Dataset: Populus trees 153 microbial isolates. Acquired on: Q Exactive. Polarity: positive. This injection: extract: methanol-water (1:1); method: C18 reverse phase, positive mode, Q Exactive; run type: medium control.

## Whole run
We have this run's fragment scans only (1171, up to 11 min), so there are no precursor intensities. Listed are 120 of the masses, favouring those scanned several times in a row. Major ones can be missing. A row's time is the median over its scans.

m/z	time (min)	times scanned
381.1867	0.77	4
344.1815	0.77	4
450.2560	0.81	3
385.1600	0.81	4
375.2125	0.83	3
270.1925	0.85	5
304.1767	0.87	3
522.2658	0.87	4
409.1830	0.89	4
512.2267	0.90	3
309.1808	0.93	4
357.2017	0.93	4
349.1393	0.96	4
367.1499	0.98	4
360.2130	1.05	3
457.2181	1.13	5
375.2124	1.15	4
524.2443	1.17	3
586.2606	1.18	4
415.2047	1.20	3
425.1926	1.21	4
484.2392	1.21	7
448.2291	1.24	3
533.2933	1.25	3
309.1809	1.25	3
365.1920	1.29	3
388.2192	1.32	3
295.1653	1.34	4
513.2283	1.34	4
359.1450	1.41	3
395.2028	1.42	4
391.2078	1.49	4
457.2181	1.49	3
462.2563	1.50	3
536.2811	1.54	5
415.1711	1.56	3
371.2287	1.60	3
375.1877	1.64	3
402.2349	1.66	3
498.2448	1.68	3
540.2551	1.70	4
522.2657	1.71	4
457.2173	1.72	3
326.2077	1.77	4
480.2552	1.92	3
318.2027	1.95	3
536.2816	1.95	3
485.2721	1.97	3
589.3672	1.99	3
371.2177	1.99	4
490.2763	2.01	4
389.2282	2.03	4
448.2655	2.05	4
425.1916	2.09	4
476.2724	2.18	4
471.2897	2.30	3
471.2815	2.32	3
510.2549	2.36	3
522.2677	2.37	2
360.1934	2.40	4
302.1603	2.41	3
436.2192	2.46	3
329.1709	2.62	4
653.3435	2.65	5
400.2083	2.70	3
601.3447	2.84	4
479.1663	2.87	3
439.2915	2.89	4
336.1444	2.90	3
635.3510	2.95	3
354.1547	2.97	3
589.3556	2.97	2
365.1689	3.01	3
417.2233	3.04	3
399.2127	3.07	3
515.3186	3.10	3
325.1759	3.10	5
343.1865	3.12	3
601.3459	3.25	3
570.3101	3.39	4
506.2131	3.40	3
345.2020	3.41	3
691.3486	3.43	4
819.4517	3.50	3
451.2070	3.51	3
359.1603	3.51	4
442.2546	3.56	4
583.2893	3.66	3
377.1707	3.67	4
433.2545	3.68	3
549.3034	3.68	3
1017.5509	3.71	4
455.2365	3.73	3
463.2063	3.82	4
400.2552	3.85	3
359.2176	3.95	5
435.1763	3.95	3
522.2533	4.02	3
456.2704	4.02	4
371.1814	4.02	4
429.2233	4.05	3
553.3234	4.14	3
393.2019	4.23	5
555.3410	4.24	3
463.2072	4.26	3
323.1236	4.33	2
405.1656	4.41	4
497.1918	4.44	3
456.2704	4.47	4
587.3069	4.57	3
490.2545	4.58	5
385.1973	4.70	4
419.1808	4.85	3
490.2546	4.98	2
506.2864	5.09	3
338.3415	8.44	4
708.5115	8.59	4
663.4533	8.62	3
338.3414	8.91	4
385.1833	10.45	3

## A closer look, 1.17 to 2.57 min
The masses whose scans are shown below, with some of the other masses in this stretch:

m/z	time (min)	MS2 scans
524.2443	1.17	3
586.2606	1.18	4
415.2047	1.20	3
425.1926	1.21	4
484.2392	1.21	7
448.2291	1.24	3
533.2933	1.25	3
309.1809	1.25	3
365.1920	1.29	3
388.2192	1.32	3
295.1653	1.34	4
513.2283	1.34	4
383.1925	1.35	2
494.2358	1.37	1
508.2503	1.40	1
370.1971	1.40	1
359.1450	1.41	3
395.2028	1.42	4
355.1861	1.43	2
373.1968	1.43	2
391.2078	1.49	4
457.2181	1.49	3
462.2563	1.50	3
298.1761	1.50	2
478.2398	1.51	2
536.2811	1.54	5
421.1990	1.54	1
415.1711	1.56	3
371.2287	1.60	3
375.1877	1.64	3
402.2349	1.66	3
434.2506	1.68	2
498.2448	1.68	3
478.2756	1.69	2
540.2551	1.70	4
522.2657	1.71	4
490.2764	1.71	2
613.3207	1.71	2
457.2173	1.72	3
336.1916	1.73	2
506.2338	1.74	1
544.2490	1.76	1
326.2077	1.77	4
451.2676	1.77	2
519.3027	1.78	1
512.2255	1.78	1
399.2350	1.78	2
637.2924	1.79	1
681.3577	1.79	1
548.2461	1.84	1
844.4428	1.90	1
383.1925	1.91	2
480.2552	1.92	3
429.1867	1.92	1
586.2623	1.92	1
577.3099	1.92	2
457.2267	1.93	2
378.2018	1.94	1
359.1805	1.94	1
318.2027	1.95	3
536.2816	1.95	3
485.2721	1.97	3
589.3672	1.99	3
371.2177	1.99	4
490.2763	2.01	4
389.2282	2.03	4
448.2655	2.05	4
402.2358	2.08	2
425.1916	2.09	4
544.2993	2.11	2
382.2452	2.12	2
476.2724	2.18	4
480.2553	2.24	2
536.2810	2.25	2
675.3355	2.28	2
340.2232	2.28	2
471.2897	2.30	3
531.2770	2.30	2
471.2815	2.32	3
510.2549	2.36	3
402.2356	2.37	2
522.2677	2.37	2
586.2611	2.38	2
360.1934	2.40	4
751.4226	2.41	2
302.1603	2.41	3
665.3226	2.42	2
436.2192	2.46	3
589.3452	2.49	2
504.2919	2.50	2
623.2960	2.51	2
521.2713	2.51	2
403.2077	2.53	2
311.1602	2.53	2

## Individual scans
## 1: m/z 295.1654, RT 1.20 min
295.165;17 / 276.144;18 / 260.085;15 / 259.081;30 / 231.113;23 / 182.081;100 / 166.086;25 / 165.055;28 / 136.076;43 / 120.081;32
Likely formula C15H22N2O4 ([M+H]+, ion C15H23N2O4+). Class: Carboxylic acids and derivatives.
Ranked candidates for C15H22N2O4 [M+H]+:
- H-Leu-Tyr-OH, CC(C)CC(N)C(=O)NC(Cc1ccc(O)cc1)C(=O)O: 0.08
- Ile-Tyr, CCC(C)C(N)C(=O)NC(Cc1ccc(O)cc1)C(=O)O: 0.07
- 2-(6-aminohexanoylamino)-3-(4-hydroxyphenyl)propanoic acid, NCCCCCC(=O)NC(Cc1ccc(O)cc1)C(=O)O: 0.05
- none of these: 0.80
Peak assignments:
- 295.165 precursor
- 231.113 C13H15N2O2+
- 182.081 C9H12NO3+ loss of C6H11NO
- 166.086 C9H12NO2+ loss of C6H11NO2
- 165.055 C9H9O3+ loss of C6H14N2O
- 136.076 C8H10NO+ loss of C7H13NO3

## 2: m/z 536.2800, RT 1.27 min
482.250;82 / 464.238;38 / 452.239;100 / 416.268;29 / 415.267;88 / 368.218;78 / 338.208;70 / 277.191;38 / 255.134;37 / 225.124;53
Losses from the precursor: 3 H2O to 482.250. No confident formula. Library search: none.

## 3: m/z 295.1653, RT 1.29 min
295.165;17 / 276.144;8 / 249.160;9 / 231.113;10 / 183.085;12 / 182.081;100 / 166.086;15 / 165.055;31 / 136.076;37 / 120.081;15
Likely formula C15H22N2O4 ([M+H]+, ion C15H23N2O4+). Class: Carboxylic acids and derivatives.
Ranked candidates for C15H22N2O4 [M+H]+:
- H-Leu-Tyr-OH, CC(C)CC(N)C(=O)NC(Cc1ccc(O)cc1)C(=O)O: 0.08
- Ile-Tyr, CCC(C)C(N)C(=O)NC(Cc1ccc(O)cc1)C(=O)O: 0.07
- 2-(6-aminohexanoylamino)-3-(4-hydroxyphenyl)propanoic acid, NCCCCCC(=O)NC(Cc1ccc(O)cc1)C(=O)O: 0.05
- none of these: 0.80
Peak assignments:
- 295.165 precursor
- 249.160 C14H21N2O2+ loss of CH2O2
- 231.113 C13H15N2O2+
- 182.081 C9H12NO3+ loss of C6H11NO
- 166.086 C9H12NO2+ loss of C6H11NO2
- 165.055 C9H9O3+ loss of C6H14N2O
- 136.076 C8H10NO+ loss of C7H13NO3

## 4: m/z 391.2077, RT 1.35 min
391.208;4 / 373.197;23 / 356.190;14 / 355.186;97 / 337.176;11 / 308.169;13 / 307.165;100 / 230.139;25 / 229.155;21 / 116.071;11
Likely formula C17H30N2O8 ([M+H]+, ion C17H31N2O8+).
Ranked candidates for C17H30N2O8 [M+H]+:
- CC(C)CC(NCC(=O)C(O)C(O)C(O)CO)C(=O)N1CCCC1C(=O)O (in silico): 0.15
- none of these: 0.85
Peak assignments:
- 391.208 precursor
- 373.197 C17H29N2O7+ loss of H2O
- 355.186 C17H27N2O6+ loss of 2 H2O
- 337.176 C17H25N2O5+ loss of 3 H2O
- 307.165 C16H23N2O4+
- 230.139 C11H20NO4+ loss of C6H11NO4
- 229.155 C11H21N2O3+ loss of C6H10O5
- 116.071 C5H10NO2+

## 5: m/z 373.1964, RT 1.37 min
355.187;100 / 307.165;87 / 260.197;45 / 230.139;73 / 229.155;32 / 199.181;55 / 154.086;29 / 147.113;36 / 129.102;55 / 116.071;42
Elutes with scan 4, and together they fit one molecule, C17H30N2O8, as [M+H]+ there and [M+H-H2O]+ here. So this ion is probably C17H29N2O7+.
Peak assignments:
- 355.187 C17H27N2O6+ loss of H2O
- 307.165 C16H23N2O4+
- 230.139 C11H20NO4+ loss of C6H9NO3
- 229.155 C11H21N2O3+ loss of C6H8O4
- 199.181 C11H23N2O+ loss of C6H6O6
- 154.086 C8H12NO2+
- 147.113 C6H15N2O2+
- 116.071 C5H10NO2+

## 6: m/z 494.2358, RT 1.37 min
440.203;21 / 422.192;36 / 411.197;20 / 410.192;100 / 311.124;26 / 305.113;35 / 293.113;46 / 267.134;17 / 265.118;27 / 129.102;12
Tentative composition C20H36N3O11+.
Ranked candidates for C20H35N3O11 [M+H]+:
- CC(C)C(NC(=O)C(CC(=O)O)NC(=O)C(NCC(=O)C(O)C(O)C(O)CO)C(C)C)C(=O)O (in silico): 0.13
- none of these: 0.87
Peak assignments:
- 440.203 C20H30N3O8+ loss of 3 H2O
- 422.192 C20H28N3O7+
- 410.192 C19H28N3O7+
- 267.134 C13H19N2O4+
- 265.118 C13H17N2O4+

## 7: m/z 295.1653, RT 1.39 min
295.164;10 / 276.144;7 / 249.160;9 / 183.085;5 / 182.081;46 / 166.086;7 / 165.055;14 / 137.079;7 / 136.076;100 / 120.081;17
Likely formula C15H22N2O4 ([M+H]+, ion C15H23N2O4+). Class: Carboxylic acids and derivatives.
Ranked candidates for C15H22N2O4 [M+H]+:
- H-Leu-Tyr-OH, CC(C)CC(N)C(=O)NC(Cc1ccc(O)cc1)C(=O)O: 0.08
- Ile-Tyr, CCC(C)C(N)C(=O)NC(Cc1ccc(O)cc1)C(=O)O: 0.07
- 2-(6-aminohexanoylamino)-3-(4-hydroxyphenyl)propanoic acid, NCCCCCC(=O)NC(Cc1ccc(O)cc1)C(=O)O: 0.05
- none of these: 0.80
Peak assignments:
- 295.164 precursor
- 249.160 C14H21N2O2+ loss of CH2O2
- 182.081 C9H12NO3+ loss of C6H11NO
- 166.086 C9H12NO2+ loss of C6H11NO2
- 165.055 C9H9O3+ loss of C6H14N2O
- 136.076 C8H10NO+ loss of C7H13NO3

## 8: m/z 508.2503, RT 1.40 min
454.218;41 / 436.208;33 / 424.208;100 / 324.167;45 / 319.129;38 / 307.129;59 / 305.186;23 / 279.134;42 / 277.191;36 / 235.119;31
Tentative composition C22H34N7O7+. The call may need more than this one scan.
Peak assignments:
- 454.218 C19H30N6O7+•
- 424.208 C20H30N3O7+ loss of C2H4N4
- 324.167 C14H22N5O4+ loss of C8H12N2O3
- 319.129 C16H19N2O5+ loss of C6H15N5O2
- 307.129 C15H19N2O5+
- 305.186 C17H25N2O3+
- 279.134 C14H19N2O4+
- 277.191 C16H25N2O2+
- 235.119 C11H15N4O2+

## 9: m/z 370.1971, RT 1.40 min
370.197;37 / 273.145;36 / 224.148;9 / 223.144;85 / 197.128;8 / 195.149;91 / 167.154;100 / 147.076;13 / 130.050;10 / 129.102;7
Likely formula C17H27N3O6 ([M+H]+, ion C17H28N3O6+).
Peak assignments:
- 370.197 precursor
- 273.145 C12H21N2O5+ loss of C5H7NO
- 223.144 C12H19N2O2+ loss of C5H9NO4
- 197.128 C10H17N2O2+ loss of C7H11NO4
- 195.149 C11H19N2O+ loss of C6H9NO5
- 167.154 C10H19N2+
- 147.076 C5H11N2O3+
- 130.050 C5H8NO3+

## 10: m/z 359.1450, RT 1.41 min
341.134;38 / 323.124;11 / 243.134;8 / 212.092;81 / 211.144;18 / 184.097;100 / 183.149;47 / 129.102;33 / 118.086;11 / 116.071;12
Likely formula C15H22N2O8 ([M+H]+, ion C15H23N2O8+). Class: Carboxylic acids and derivatives.
Peak assignments:
- 341.134 C15H21N2O7+ loss of H2O
- 323.124 C15H19N2O6+ loss of 2 H2O
- 243.134 C11H19N2O4+ loss of C4H4O4
- 212.092 C10H14NO4+ loss of C5H9NO4
- 211.144 C11H19N2O2+ loss of C4H4O6
- 184.097 C9H14NO3+ loss of C6H9NO5
- 183.149 C10H19N2O+ loss of C5H4O7
- 118.086 C5H12NO2+
- 116.071 C5H10NO2+

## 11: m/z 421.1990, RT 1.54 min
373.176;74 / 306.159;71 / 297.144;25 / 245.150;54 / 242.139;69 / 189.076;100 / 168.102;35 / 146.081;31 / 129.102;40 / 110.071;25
Fragments with one fitting formula: 146.081 C6H12NO3+, 110.071 C5H8N3+. Often a marker: 110.071 (histidine immonium); isomers are possible. No confident formula. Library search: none.

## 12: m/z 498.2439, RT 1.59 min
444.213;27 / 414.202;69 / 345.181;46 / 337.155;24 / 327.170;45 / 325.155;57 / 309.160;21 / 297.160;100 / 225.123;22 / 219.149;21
Best formula C24H36FN3O5S as [M+H]+; not identified further.
Peak assignments:
- 444.213 C24H31FN3O2S+ loss of 3 H2O
- 414.202 C23H29FN3OS+
- 337.155 C17H22FN2O4+ loss of C7H15NOS
- 325.155 C16H22FN2O4+ loss of C8H15NOS
- 297.160 C18H21N2O2+
- 225.123 C11H17N2O3+
- 219.149 C13H19N2O+

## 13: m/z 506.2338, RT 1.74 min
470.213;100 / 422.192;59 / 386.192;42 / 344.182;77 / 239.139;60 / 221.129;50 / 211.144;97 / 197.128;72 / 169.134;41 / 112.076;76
Likely formula C21H35N3O11 ([M+H]+, ion C21H36N3O11+).
Peak assignments:
- 470.213 C21H32N3O9+ loss of 2 H2O
- 422.192 C20H28N3O7+
- 386.192 C17H28N3O7+ loss of C4H8O4
- 344.182 C15H26N3O6+ loss of C6H10O5
- 239.139 C12H19N2O3+
- 221.129 C12H17N2O2+
- 211.144 C11H19N2O2+
- 197.128 C10H17N2O2+
- 169.134 C9H17N2O+
- 112.076 C6H10NO+

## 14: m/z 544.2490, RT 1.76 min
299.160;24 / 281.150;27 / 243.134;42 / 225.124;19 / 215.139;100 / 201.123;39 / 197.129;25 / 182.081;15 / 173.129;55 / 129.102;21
Tentative composition C24H38N3O11+.
Peak assignments:
- 299.160 C14H23N2O5+
- 281.150 C14H21N2O4+
- 243.134 C11H19N2O4+
- 225.124 C11H17N2O3+
- 215.139 C10H19N2O3+
- 201.123 C9H17N2O3+
- 197.129 C10H17N2O2+
- 182.081 C9H12NO3+
- 173.129 C8H17N2O2+

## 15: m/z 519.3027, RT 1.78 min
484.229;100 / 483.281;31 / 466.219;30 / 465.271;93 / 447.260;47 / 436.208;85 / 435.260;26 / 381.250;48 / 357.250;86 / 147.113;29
Likely formula C23H42N4O9 ([M+H]+, ion C23H43N4O9+).
Peak assignments:
- 483.281 C23H39N4O7+ loss of 2 H2O
- 465.271 C23H37N4O6+ loss of 3 H2O
- 357.250 C17H33N4O4+ loss of C6H10O5
- 147.113 C6H15N2O2+

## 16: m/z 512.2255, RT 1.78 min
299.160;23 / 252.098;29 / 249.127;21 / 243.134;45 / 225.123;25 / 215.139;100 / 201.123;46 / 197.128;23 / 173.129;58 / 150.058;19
Likely formula C20H37N3O10S ([M+H]+, ion C20H38N3O10S+).
Peak assignments:
- 299.160 C14H23N2O5+
- 252.098 C11H14N3O4+
- 243.134 C11H19N2O4+
- 225.123 C11H17N2O3+
- 215.139 C10H19N2O3+
- 201.123 C9H17N2O3+
- 197.128 C10H17N2O2+
- 173.129 C8H17N2O2+
- 150.058 C5H12NO2S+

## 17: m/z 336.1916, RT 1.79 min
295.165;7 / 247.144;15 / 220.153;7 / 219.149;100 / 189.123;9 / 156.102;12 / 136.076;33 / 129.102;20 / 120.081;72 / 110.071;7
Likely formula C17H25N3O4 ([M+H]+, ion C17H26N3O4+).
Peak assignments:
- 295.165 C15H23N2O4+ loss of C2H3N
- 247.144 C14H19N2O2+ loss of C3H7NO2
- 219.149 C13H19N2O+ loss of C4H7NO3
- 189.123 C8H17N2O3+ loss of C9H9NO
- 156.102 C8H14NO2+ loss of C9H12N2O2
- 136.076 C8H10NO+
- 110.071 C5H8N3+

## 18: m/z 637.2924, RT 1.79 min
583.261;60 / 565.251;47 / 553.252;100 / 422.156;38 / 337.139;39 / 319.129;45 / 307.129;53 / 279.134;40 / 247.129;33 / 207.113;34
Losses from the precursor: 3 H2O to 583.261. No confident formula. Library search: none.

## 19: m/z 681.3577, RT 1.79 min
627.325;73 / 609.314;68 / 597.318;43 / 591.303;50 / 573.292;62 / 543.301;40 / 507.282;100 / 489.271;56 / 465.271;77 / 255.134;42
Likely formula C30H48N8O10 ([M+H]+, ion C30H49N8O10+). A better scan would help confirm this.
Peak assignments:
- 627.325 C30H43N8O7+ loss of 3 H2O
- 507.282 C25H39N4O7+ loss of C5H10N4O3
- 255.134 C12H19N2O4+

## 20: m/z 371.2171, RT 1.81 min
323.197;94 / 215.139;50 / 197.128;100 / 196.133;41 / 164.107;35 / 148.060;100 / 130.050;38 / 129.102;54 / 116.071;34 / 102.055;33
Tentative composition C18H31N2O6+.
Peak assignments:
- 323.197 C17H27N2O4+ loss of CH4O2
- 215.139 C10H19N2O3+ loss of C8H12O3
- 197.128 C10H17N2O2+ loss of C8H14O4
- 196.133 C11H18NO2+ loss of C7H13NO4
- 164.107 C10H14NO+
- 148.060 C5H10NO4+
- 130.050 C5H8NO3+
- 116.071 C5H10NO2+
- 102.055 C4H8NO2+

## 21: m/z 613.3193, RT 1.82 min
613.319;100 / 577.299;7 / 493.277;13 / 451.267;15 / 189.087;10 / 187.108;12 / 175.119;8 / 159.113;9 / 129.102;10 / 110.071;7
Tentative composition C27H45N6O10+.
Peak assignments:
- 613.319 precursor
- 577.299 C27H41N6O8+ loss of 2 H2O
- 451.267 C21H35N6O5+ loss of C6H10O5
- 189.087 C7H13N2O4+
- 187.108 C8H15N2O3+
- 175.119 C6H15N4O2+
- 159.113 C7H15N2O2+
- 110.071 C5H8N3+

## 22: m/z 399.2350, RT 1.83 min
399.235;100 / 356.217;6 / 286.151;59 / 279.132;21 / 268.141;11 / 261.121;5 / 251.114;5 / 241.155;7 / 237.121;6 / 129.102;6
Tentative composition C17H31N6O5+.
Peak assignments:
- 399.235 precursor
- 286.151 C11H20N5O4+ loss of C6H11NO
- 279.132 C12H17N5O3+•
- 268.141 C11H18N5O3+ loss of C6H13NO2
- 251.114 C11H15N4O3+ loss of C6H16N2O2
- 241.155 C12H21N2O3+ loss of C5H10N4O2
- 237.121 C10H15N5O2+•

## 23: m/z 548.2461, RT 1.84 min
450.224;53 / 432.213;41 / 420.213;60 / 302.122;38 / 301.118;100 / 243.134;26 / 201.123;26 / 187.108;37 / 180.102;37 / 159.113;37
Fragments with one fitting formula: 159.113 C7H15N2O2+. Candidate ion formulas, none certain: C23H38N3O12+ 0.10. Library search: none.

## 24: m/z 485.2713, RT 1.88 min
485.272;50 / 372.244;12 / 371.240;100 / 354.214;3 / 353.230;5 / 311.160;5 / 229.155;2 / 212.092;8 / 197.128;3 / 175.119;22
Tentative composition C21H37N6O7+.
Peak assignments:
- 485.272 precursor
- 371.240 C16H31N6O4+ loss of C5H6O3
- 353.230 C16H29N6O3+ loss of C5H8O4
- 311.160 C15H23N2O5+ loss of C6H14N4O2
- 212.092 C10H14NO4+
- 175.119 C6H15N4O2+

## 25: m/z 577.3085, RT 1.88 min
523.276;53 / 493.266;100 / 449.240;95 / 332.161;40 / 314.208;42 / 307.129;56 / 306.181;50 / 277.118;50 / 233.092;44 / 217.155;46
Losses from the precursor: 3 H2O to 523.276. Candidate ion formulas, none certain: C25H45N4O11+ 0.66. Top candidate: [M+H]+ of C25H44N4O11. Assuming C25H45N4O11+: fragment formulas: 523.276 C25H39N4O8+, 314.208 C15H28N3O4+, 307.129 C15H19N2O5+, 306.181 C16H24N3O3+, 277.118 C14H17N2O4+, 233.092 C12H13N2O3+, 217.155 C10H21N2O3+. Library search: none.

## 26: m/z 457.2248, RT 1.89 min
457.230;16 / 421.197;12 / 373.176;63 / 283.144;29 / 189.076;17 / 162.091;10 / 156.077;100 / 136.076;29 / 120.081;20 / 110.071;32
Fragments with one fitting formula: 156.077 C6H10N3O2+, 136.076 C8H10NO+, 110.071 C5H8N3+. Often a marker: 136.076 (tyrosine immonium), 110.071 (histidine immonium); isomers are possible. No confident formula. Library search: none.

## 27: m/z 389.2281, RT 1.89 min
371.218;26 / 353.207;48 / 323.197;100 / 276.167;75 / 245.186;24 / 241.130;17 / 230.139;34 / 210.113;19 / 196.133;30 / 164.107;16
Likely formula C18H32N2O7 ([M+H]+, ion C18H33N2O7+).
Peak assignments:
- 371.218 C18H31N2O6+ loss of H2O
- 353.207 C18H29N2O5+ loss of 2 H2O
- 323.197 C17H27N2O4+
- 245.186 C12H25N2O3+ loss of C6H8O4
- 230.139 C11H20NO4+ loss of C7H13NO3
- 210.113 C11H16NO3+ loss of C7H17NO4
- 196.133 C11H18NO2+ loss of C7H15NO5
- 164.107 C10H14NO+

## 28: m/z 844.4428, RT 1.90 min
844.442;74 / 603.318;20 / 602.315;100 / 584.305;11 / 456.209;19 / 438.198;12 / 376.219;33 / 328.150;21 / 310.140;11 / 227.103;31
Tentative composition C36H62N9O14+.
Peak assignments:
- 844.442 precursor
- 376.219 C15H30N5O6+
- 328.150 C14H22N3O6+
- 310.140 C14H20N3O5+
- 227.103 C10H15N2O4+

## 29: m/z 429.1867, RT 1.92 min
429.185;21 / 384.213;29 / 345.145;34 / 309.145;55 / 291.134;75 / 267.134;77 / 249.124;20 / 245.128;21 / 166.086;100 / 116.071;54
Likely formula C19H28N2O9 ([M+H]+, ion C19H29N2O9+).
Peak assignments:
- 429.185 precursor
- 345.145 C18H21N2O5+
- 309.145 C15H21N2O5+ loss of C4H8O4
- 291.134 C15H19N2O4+ loss of C4H10O5
- 267.134 C13H19N2O4+ loss of C6H10O5
- 249.124 C13H17N2O3+ loss of C6H12O6
- 245.128 C14H17N2O2+ loss of C5H12O7
- 166.086 C9H12NO2+
- 116.071 C5H10NO2+

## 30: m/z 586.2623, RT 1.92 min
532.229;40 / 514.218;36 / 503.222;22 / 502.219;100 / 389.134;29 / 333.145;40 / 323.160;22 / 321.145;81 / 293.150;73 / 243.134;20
No confident formula. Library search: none.

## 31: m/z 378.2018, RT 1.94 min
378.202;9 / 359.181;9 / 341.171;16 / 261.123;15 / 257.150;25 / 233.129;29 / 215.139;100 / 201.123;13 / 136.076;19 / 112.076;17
Tentatively Tyr-Pro-Val, CC(C)C(NC(=O)C1CCCN1C(=O)C(N)Cc1ccc(O)cc1)C(=O)O or a related isomer (C19H27N3O5, [M+H]+).
Ranked candidates for C19H27N3O5 [M+H]+:
- Tyr-Pro-Val, CC(C)C(NC(=O)C1CCCN1C(=O)C(N)Cc1ccc(O)cc1)C(=O)O: 0.14
- none of these: 0.86
Peak assignments:
- 378.202 precursor
- 261.123 C14H17N2O3+ loss of C5H11NO2
- 257.150 C12H21N2O4+ loss of C7H7NO
- 233.129 C13H17N2O2+ loss of C6H11NO3
- 215.139 C10H19N2O3+ loss of C9H9NO2
- 201.123 C9H17N2O3+ loss of C10H11NO2
- 136.076 C8H10NO+
- 112.076 C6H10NO+

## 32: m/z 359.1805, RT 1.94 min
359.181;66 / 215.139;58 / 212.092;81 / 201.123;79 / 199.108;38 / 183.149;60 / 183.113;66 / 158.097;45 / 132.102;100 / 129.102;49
Likely formula C16H26N2O7 ([M+H]+, ion C16H27N2O7+). A better scan would help confirm this.
Peak assignments:
- 359.181 precursor
- 215.139 C10H19N2O3+ loss of C6H8O4
- 212.092 C10H14NO4+ loss of C6H13NO3
- 201.123 C9H17N2O3+ loss of C7H10O4
- 199.108 C9H15N2O3+ loss of C7H12O4
- 183.149 C10H19N2O+ loss of C6H8O6
- 183.113 C9H15N2O2+ loss of C7H12O5
- 158.097 C11H12N+
- 132.102 C6H14NO2+

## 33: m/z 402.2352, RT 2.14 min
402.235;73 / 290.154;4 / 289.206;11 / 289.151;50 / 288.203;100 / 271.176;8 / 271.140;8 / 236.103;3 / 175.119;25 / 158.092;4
Tentative composition C17H32N5O6+.
Peak assignments:
- 402.235 precursor
- 289.151 C11H21N4O5+ loss of C6H11NO
- 288.203 C12H26N5O3+ loss of C5H6O3
- 271.176 C12H23N4O3+ loss of C5H9NO3
- 271.140 C11H19N4O4+ loss of C6H13NO2
- 175.119 C6H15N4O2+

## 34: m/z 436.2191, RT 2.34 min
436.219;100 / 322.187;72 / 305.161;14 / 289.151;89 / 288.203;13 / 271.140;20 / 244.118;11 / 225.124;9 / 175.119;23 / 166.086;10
Likely formula C20H29N5O6 ([M+H]+, ion C20H30N5O6+).
Peak assignments:
- 436.219 precursor
- 322.187 C15H24N5O3+ loss of C5H6O3
- 305.161 C15H21N4O3+ loss of C5H9NO3
- 289.151 C11H21N4O5+ loss of C9H9NO
- 288.203 C12H26N5O3+ loss of C8H4O3
- 271.140 C11H19N4O4+ loss of C9H11NO2
- 244.118 C11H18NO5+ loss of C9H12N4O
- 225.124 C11H17N2O3+
- 175.119 C6H15N4O2+
- 166.086 C9H12NO2+

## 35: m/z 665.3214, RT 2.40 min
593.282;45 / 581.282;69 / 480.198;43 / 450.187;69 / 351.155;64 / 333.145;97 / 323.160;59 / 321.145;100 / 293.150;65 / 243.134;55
Candidate ion formulas, none certain: C32H49N4O9S+ 0.09. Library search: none.

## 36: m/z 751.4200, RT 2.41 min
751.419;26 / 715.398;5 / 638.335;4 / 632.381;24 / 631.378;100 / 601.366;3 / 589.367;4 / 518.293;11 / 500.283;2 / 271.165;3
Level 4: C41H51FN10O3 | [M+H]+.
Peak assignments:
- 751.419 precursor
- 715.398 C41H48FN10O+ loss of 2 H2O

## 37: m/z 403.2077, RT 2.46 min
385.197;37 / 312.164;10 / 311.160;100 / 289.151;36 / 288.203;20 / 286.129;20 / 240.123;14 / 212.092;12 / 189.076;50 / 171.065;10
Likely formula C18H30N2O8 ([M+H]+, ion C18H31N2O8+).
Peak assignments:
- 385.197 C18H29N2O7+ loss of H2O
- 311.160 C15H23N2O5+ loss of C3H8O3
- 286.129 C13H20NO6+ loss of C5H11NO2
- 240.123 C12H18NO4+ loss of C6H13NO4
- 212.092 C10H14NO4+ loss of C8H17NO4
- 189.076 C8H13O5+
- 171.065 C8H11O4+

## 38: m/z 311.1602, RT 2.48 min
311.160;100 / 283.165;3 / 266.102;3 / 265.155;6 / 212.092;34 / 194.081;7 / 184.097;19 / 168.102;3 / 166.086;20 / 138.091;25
Ion formula C15H23N2O5+; adduct and structure open.
Peak assignments:
- 311.160 precursor
- 283.165 C14H23N2O4+ loss of CO
- 266.102 C13H16NO5+ loss of C2H7N
- 265.155 C14H21N2O3+ loss of CH2O2
- 212.092 C10H14NO4+ loss of C5H9NO
- 194.081 C10H12NO3+ loss of C5H11NO2
- 184.097 C9H14NO3+ loss of C6H9NO2
- 168.102 C9H14NO2+ loss of C6H9NO3
- 166.086 C9H12NO2+ loss of C6H11NO3
- 138.091 C8H12NO+ loss of C7H11NO4

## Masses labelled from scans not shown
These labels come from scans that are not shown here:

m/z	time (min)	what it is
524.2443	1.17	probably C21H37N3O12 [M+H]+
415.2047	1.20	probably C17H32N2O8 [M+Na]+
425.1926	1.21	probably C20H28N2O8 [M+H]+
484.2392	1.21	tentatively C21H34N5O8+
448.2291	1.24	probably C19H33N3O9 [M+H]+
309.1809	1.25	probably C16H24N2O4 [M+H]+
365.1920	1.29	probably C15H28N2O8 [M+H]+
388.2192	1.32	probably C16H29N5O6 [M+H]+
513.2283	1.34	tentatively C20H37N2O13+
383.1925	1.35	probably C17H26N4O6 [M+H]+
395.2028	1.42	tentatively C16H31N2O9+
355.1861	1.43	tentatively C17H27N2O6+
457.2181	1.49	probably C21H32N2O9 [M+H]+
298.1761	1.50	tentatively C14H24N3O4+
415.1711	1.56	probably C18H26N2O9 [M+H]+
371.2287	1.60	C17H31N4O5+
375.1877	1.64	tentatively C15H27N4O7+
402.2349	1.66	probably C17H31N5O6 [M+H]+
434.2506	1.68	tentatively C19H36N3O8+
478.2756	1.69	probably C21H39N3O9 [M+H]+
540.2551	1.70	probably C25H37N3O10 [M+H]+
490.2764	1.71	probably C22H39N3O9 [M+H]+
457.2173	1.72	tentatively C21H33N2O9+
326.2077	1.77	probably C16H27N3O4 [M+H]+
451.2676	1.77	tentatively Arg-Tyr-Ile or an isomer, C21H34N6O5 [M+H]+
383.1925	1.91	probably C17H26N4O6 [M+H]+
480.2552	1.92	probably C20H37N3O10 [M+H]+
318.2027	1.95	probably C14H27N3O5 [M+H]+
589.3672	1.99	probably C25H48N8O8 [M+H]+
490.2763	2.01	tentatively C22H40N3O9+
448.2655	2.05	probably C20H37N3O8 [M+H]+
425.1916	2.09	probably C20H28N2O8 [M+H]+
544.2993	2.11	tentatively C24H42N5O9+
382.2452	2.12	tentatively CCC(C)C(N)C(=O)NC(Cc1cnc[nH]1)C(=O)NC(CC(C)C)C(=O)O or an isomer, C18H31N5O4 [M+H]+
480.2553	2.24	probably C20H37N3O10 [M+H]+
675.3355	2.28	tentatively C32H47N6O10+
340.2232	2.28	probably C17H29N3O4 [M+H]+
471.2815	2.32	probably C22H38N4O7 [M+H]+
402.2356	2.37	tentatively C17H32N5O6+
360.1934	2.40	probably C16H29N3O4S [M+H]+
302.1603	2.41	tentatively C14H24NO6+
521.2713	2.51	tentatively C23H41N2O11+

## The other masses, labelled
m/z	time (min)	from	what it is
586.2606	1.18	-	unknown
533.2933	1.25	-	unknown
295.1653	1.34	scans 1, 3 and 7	probably C15H22N2O4 [M+H]+
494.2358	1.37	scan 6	tentatively C20H36N3O11+
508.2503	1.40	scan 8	tentatively C22H34N7O7+
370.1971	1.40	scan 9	probably C17H27N3O6 [M+H]+
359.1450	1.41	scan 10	probably C15H22N2O8 [M+H]+
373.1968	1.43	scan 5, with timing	probably [M+H-H2O]+ of the molecule that gives 391.2078 (C17H30N2O8)
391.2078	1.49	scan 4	probably C17H30N2O8 [M+H]+
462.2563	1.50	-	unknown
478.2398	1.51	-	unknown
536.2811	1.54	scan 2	unknown
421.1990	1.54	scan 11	unknown
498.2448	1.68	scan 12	probably C24H36FN3O5S [M+H]+
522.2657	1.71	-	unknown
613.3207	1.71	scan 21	tentatively C27H45N6O10+
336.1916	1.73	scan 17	probably C17H25N3O4 [M+H]+
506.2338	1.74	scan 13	probably C21H35N3O11 [M+H]+
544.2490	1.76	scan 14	tentatively C24H38N3O11+
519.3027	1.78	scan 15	probably C23H42N4O9 [M+H]+
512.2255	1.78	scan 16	probably C20H37N3O10S [M+H]+
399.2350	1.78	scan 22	tentatively C17H31N6O5+
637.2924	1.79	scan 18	unknown
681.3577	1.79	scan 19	probably C30H48N8O10 [M+H]+
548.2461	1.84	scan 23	unknown
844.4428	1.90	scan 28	tentatively C36H62N9O14+
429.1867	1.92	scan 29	probably C19H28N2O9 [M+H]+
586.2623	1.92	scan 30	unknown
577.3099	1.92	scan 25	unknown
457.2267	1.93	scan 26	unknown
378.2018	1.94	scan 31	tentatively Tyr-Pro-Val or an isomer, C19H27N3O5 [M+H]+
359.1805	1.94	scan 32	probably C16H26N2O7 [M+H]+
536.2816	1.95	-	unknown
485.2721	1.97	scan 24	tentatively C21H37N6O7+
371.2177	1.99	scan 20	tentatively C18H31N2O6+
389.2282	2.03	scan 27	probably C18H32N2O7 [M+H]+
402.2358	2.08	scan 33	tentatively C17H32N5O6+
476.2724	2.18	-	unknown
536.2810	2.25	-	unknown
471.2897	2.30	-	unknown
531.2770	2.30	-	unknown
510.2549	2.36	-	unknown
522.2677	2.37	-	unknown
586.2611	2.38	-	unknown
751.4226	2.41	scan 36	probably C41H51FN10O3 [M+H]+
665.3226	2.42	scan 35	unknown
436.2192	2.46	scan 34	probably C20H29N5O6 [M+H]+
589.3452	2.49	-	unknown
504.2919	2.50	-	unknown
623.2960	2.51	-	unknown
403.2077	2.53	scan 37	probably C18H30N2O8 [M+H]+
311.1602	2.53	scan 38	C15H23N2O5+

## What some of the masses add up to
- At 1.49 min, 2 masses probably come from one molecule, C17H30N2O8: 391.2078 [M+H]+ and 373.1968 [M+H-H2O]+.